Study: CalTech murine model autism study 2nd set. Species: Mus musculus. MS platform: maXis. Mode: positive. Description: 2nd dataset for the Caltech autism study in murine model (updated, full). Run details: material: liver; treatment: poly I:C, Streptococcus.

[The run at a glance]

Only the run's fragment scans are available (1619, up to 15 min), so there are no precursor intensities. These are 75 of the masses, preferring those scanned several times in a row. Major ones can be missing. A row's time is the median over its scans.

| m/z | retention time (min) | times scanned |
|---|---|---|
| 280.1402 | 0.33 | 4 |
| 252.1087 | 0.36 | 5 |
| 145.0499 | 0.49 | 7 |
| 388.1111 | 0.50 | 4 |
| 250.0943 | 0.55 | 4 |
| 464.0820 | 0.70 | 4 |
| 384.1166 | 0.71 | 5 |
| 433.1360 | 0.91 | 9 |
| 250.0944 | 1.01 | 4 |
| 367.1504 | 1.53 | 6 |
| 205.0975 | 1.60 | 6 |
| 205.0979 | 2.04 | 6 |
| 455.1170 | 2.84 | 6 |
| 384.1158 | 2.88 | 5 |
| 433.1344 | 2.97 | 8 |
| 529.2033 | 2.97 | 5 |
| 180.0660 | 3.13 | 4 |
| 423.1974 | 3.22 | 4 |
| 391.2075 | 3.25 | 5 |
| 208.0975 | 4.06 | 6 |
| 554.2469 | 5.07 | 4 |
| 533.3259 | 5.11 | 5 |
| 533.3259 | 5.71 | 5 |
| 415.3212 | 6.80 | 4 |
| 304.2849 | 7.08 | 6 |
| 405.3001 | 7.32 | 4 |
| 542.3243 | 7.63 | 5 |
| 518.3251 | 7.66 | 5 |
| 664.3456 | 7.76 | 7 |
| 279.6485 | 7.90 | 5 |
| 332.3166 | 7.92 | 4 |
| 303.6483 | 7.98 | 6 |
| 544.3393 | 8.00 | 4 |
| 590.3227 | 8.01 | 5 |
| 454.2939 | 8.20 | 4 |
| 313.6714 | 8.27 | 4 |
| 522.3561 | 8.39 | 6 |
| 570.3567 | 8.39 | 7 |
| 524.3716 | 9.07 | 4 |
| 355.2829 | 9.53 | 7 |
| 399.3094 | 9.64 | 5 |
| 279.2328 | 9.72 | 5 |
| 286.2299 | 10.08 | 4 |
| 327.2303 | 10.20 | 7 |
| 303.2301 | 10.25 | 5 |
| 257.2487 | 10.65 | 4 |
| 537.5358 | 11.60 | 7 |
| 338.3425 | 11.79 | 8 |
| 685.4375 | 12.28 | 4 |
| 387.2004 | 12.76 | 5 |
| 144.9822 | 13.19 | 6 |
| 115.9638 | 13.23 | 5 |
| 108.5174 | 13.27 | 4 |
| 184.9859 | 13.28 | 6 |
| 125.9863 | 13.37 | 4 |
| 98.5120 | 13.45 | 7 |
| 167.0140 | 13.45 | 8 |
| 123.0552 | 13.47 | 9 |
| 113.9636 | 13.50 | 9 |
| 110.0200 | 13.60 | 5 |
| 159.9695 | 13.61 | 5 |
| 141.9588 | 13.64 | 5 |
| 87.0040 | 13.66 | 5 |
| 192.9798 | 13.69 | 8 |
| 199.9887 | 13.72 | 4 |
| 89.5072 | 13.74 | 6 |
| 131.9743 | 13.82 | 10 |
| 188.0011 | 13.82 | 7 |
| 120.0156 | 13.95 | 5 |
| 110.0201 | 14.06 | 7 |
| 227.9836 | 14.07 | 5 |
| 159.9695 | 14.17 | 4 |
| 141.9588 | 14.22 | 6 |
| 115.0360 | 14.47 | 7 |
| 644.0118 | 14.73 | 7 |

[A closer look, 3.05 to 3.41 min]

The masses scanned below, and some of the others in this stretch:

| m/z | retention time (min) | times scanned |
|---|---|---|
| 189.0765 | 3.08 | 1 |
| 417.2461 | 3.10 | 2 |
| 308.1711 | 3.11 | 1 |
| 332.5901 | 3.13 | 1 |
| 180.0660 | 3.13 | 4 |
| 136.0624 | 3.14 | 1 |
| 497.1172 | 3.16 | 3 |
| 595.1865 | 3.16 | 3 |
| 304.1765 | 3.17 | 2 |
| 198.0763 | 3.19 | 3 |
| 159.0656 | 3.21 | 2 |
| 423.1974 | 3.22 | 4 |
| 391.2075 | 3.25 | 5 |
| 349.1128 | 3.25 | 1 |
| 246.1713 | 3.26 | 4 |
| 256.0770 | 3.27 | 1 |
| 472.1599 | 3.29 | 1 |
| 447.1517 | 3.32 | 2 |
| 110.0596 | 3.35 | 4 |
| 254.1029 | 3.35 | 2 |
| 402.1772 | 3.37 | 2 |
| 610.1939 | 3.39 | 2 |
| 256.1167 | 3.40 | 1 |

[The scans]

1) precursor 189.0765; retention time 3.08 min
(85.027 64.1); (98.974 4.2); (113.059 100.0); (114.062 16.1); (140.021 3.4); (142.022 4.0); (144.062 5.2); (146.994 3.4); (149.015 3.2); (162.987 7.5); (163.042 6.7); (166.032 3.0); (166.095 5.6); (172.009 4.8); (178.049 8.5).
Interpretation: Formula candidates: C9H9N4O+, score 0.35. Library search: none.

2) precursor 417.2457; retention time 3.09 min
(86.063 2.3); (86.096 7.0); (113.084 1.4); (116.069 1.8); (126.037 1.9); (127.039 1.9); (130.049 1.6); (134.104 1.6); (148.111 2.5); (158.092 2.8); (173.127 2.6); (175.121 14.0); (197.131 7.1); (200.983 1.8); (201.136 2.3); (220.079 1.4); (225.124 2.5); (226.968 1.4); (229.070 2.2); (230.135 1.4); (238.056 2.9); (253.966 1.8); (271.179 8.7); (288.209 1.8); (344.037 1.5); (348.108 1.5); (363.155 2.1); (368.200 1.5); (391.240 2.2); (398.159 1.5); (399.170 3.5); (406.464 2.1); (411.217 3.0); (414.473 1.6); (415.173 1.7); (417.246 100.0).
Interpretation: Fragments with one fitting formula: 130.049 C5H8NO3+, 86.096 C5H12N+. Formula: undetermined. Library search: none.

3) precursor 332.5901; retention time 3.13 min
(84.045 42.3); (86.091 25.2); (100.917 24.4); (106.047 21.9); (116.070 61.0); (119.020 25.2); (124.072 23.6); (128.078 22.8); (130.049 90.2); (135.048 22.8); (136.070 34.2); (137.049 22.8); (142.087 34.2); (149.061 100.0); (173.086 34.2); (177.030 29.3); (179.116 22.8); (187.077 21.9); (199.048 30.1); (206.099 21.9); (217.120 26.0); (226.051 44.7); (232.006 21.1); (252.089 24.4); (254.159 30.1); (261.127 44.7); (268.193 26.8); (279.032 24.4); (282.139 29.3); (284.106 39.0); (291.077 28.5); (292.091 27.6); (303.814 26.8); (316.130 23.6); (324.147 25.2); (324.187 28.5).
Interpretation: Fragments with one fitting formula: 130.049 C5H8NO3+, 84.045 C4H6NO+. Formula: undetermined. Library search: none.

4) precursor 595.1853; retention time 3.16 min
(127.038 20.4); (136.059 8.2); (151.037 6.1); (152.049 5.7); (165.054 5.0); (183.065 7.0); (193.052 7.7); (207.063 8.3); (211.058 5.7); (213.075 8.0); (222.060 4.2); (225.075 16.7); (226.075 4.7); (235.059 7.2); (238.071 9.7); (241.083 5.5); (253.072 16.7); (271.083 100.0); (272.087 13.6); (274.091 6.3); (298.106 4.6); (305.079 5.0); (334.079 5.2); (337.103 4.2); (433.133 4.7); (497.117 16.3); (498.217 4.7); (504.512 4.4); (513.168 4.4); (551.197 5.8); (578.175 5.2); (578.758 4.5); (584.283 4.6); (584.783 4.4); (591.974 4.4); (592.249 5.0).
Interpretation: Best ion formula, uncertain: C24H35O17+. This scan alone may not settle the call.

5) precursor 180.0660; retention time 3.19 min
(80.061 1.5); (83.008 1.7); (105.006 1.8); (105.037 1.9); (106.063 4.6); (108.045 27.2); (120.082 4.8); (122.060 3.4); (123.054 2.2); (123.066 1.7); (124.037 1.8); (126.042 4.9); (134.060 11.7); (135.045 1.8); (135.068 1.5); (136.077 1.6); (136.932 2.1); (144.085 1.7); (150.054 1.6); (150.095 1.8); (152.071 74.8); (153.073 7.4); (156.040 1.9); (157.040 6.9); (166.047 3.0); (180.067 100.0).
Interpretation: C9H10NO3+; most likely C9H9NO3 as [M+H]+. No structure assigned. This scan alone may not settle the call.
Assigned peaks: 180.067 precursor; 152.071 C8H10NO2+ (loss of CO); 134.060 C8H8NO+ (loss of CH2O2); 122.060 C7H8NO+ (loss of C2H2O2); 108.045 C6H6NO+ (loss of C3H4O2)

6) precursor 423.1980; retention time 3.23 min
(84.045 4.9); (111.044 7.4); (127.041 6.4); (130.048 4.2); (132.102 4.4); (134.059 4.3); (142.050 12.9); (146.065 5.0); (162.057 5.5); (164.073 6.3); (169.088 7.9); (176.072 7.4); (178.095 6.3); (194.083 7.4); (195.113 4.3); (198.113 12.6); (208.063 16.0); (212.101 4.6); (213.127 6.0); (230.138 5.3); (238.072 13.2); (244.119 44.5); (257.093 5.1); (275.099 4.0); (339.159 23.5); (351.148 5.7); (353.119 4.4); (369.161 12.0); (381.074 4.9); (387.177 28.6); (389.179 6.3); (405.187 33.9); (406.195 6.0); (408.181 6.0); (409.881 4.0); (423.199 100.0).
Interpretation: Composition C17H31N2O10+; not identified further.
Assigned peaks: 423.199 precursor; 406.195 C17H30N2O9+•; 405.187 C17H29N2O9+ (loss of H2O); 387.177 C17H27N2O8+ (loss of 2 H2O); 353.119 C12H21N2O10+ (loss of C5H10); 275.099 C8H19O10+; 244.119 C11H18NO5+; 230.138 C11H20NO4+; 213.127 C15H17O+; 208.063 C13H8N2O+•; 198.113 C10H16NO3+; 195.113 C10H15N2O2+; 194.083 C13H10N2+•; 176.072 C10H10NO2+; 142.050 C6H8NO3+; 134.059 C8H8NO+; 132.102 C6H14NO2+; 111.044 C6H7O2+; 84.045 C4H6NO+

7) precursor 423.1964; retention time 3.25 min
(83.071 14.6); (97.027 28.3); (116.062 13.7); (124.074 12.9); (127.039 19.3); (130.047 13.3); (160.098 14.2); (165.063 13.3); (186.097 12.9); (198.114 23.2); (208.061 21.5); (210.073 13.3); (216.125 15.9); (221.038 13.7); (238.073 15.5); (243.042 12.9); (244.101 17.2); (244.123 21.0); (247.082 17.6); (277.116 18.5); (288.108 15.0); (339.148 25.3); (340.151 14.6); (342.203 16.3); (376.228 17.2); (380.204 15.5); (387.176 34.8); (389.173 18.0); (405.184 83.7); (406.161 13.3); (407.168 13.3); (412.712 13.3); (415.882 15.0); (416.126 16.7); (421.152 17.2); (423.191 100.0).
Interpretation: Precursor loses 2 H2O to 387.176. Fragments with one fitting formula: 160.098 C7H14NO3+. Formula: undetermined. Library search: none.

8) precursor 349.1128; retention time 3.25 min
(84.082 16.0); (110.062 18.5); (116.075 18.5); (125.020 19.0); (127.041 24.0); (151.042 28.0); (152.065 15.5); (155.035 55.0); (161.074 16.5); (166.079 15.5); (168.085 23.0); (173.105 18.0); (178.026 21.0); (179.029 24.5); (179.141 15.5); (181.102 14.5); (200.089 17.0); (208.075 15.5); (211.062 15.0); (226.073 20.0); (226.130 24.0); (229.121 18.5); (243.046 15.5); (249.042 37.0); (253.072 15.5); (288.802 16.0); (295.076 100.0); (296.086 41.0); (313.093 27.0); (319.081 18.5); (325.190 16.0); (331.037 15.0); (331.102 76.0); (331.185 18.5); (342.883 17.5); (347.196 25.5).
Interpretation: Precursor loses H2O to 331.102, 2 H2O to 313.093. Fragments with one fitting formula: 155.035 C7H7O4+. Formula: undetermined. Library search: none.

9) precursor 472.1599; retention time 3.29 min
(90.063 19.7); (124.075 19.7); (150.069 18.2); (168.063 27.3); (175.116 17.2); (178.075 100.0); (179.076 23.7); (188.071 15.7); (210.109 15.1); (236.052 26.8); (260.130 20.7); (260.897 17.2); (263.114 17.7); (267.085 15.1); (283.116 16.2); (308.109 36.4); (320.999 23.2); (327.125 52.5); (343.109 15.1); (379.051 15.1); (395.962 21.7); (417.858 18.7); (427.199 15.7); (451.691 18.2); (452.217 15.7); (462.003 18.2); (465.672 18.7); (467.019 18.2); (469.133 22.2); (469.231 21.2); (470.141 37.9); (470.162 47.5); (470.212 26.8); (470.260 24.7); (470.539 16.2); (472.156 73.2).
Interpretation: Best ion formula, uncertain: C20H22N7O7+. This scan alone may not settle the call.

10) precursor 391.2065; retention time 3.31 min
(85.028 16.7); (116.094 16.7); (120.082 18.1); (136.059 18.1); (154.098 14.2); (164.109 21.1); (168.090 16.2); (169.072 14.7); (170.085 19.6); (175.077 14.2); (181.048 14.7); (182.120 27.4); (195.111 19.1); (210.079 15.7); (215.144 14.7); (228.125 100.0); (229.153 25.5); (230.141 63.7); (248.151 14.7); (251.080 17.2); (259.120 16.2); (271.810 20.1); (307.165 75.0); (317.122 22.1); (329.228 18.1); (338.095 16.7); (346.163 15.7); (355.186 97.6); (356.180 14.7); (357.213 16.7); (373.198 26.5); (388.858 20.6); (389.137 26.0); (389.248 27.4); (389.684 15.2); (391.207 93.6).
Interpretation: C17H31N2O8+; most likely C17H30N2O8 as [M+H]+. No structure assigned. This scan alone may not settle the call.
Assigned peaks: 391.207 precursor; 373.198 C17H29N2O7+ (loss of H2O); 355.186 C17H27N2O6+ (loss of 2 H2O); 346.163 C16H26O8+•; 317.122 C14H21O8+ (loss of C3H10N2); 307.165 C16H23N2O4+; 259.120 C15H17NO3+•; 248.151 C14H20N2O2+•; 230.141 C14H18N2O+•; 228.125 C11H18NO4+; 215.144 C15H19O+; 210.079 C13H10N2O+•; 170.085 C11H10N2+•; 169.072 C5H13O6+; 168.090 C8H12N2O2+•; 120.082 C8H10N+; 85.028 C4H5O2+

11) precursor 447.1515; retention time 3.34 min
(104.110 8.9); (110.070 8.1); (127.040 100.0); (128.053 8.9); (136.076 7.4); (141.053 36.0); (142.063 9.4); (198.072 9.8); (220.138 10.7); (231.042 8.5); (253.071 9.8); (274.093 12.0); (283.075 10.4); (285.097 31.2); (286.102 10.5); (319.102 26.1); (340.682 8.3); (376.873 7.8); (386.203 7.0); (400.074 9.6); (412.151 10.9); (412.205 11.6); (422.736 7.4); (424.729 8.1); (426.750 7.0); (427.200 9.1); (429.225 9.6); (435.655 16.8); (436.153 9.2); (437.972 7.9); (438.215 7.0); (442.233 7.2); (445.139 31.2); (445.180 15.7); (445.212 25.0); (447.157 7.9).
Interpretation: Precursor loses C6H10O5 to 285.097. Fragments with one fitting formula: 127.040 C6H7O3+. Formula: undetermined. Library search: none.

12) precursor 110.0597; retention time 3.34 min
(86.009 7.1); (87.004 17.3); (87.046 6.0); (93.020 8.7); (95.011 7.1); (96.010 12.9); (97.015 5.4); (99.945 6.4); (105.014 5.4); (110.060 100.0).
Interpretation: Best ion formula, uncertain: C6H8NO+. This scan alone may not settle the call.

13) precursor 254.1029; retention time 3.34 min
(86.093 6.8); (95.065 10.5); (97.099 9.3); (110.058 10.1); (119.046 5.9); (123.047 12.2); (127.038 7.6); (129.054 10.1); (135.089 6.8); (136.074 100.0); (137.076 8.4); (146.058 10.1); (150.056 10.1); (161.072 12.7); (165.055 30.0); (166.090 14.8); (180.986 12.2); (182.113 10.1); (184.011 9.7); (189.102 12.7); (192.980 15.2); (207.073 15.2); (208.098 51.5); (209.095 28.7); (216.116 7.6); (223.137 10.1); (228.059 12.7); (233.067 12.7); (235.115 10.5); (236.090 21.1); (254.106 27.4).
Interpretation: Composition C12H16NO5+; not identified further.

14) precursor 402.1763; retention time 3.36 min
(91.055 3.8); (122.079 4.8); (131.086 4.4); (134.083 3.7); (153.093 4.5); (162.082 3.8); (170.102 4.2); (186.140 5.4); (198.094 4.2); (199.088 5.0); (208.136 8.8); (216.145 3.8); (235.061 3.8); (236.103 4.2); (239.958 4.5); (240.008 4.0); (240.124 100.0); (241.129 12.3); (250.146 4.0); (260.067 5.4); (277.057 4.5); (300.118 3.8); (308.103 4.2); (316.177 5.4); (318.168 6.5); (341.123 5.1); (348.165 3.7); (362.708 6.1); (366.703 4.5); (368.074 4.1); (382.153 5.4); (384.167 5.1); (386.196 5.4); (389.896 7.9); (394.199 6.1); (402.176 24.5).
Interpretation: Best ion formula, uncertain: C18H28NO9+. This scan alone may not settle the call.
Assigned peaks: 402.176 precursor; 384.167 C18H26NO8+ (loss of H2O); 341.123 C16H21O8+ (loss of C2H7NO); 316.177 C15H26NO6+ (loss of C3H2O3); 277.057 C10H13O9+; 240.124 C12H18NO4+; 131.086 C10H11+

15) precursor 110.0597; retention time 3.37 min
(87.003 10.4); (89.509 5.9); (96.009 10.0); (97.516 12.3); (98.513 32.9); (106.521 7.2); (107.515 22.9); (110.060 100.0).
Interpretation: Best ion formula, uncertain: C6H8NO+.

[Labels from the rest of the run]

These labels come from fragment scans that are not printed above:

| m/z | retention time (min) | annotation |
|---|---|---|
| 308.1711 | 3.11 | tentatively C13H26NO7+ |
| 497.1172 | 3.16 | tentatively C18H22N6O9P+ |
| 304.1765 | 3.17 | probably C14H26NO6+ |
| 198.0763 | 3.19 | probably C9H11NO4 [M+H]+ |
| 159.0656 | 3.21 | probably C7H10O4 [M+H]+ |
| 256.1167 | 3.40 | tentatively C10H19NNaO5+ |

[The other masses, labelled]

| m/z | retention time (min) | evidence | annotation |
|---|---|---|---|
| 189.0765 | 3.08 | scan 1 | not assigned |
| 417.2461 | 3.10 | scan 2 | not assigned |
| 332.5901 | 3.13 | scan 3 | not assigned |
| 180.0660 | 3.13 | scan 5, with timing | probably [M+H-H2O]+ of the molecule that gives 198.0763 (C9H11NO4) |
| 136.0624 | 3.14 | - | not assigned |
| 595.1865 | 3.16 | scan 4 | tentatively C24H35O17+ |
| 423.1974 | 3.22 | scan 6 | C17H31N2O10+ |
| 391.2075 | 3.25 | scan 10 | probably C17H30N2O8 [M+H]+ |
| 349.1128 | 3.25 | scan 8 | not assigned |
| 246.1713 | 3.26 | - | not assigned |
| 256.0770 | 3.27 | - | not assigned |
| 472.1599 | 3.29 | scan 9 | tentatively C20H22N7O7+ |
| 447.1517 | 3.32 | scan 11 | not assigned |
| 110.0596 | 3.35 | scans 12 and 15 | tentatively C6H8NO+ |
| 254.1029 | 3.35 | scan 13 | probably C12H16NO5+ |
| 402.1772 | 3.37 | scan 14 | tentatively C18H28NO9+ |
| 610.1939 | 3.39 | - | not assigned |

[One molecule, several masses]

- At 3.19 min, 2 masses probably come from one molecule, C9H11NO4: 198.0763 [M+H]+ and 180.0660 [M+H-H2O]+.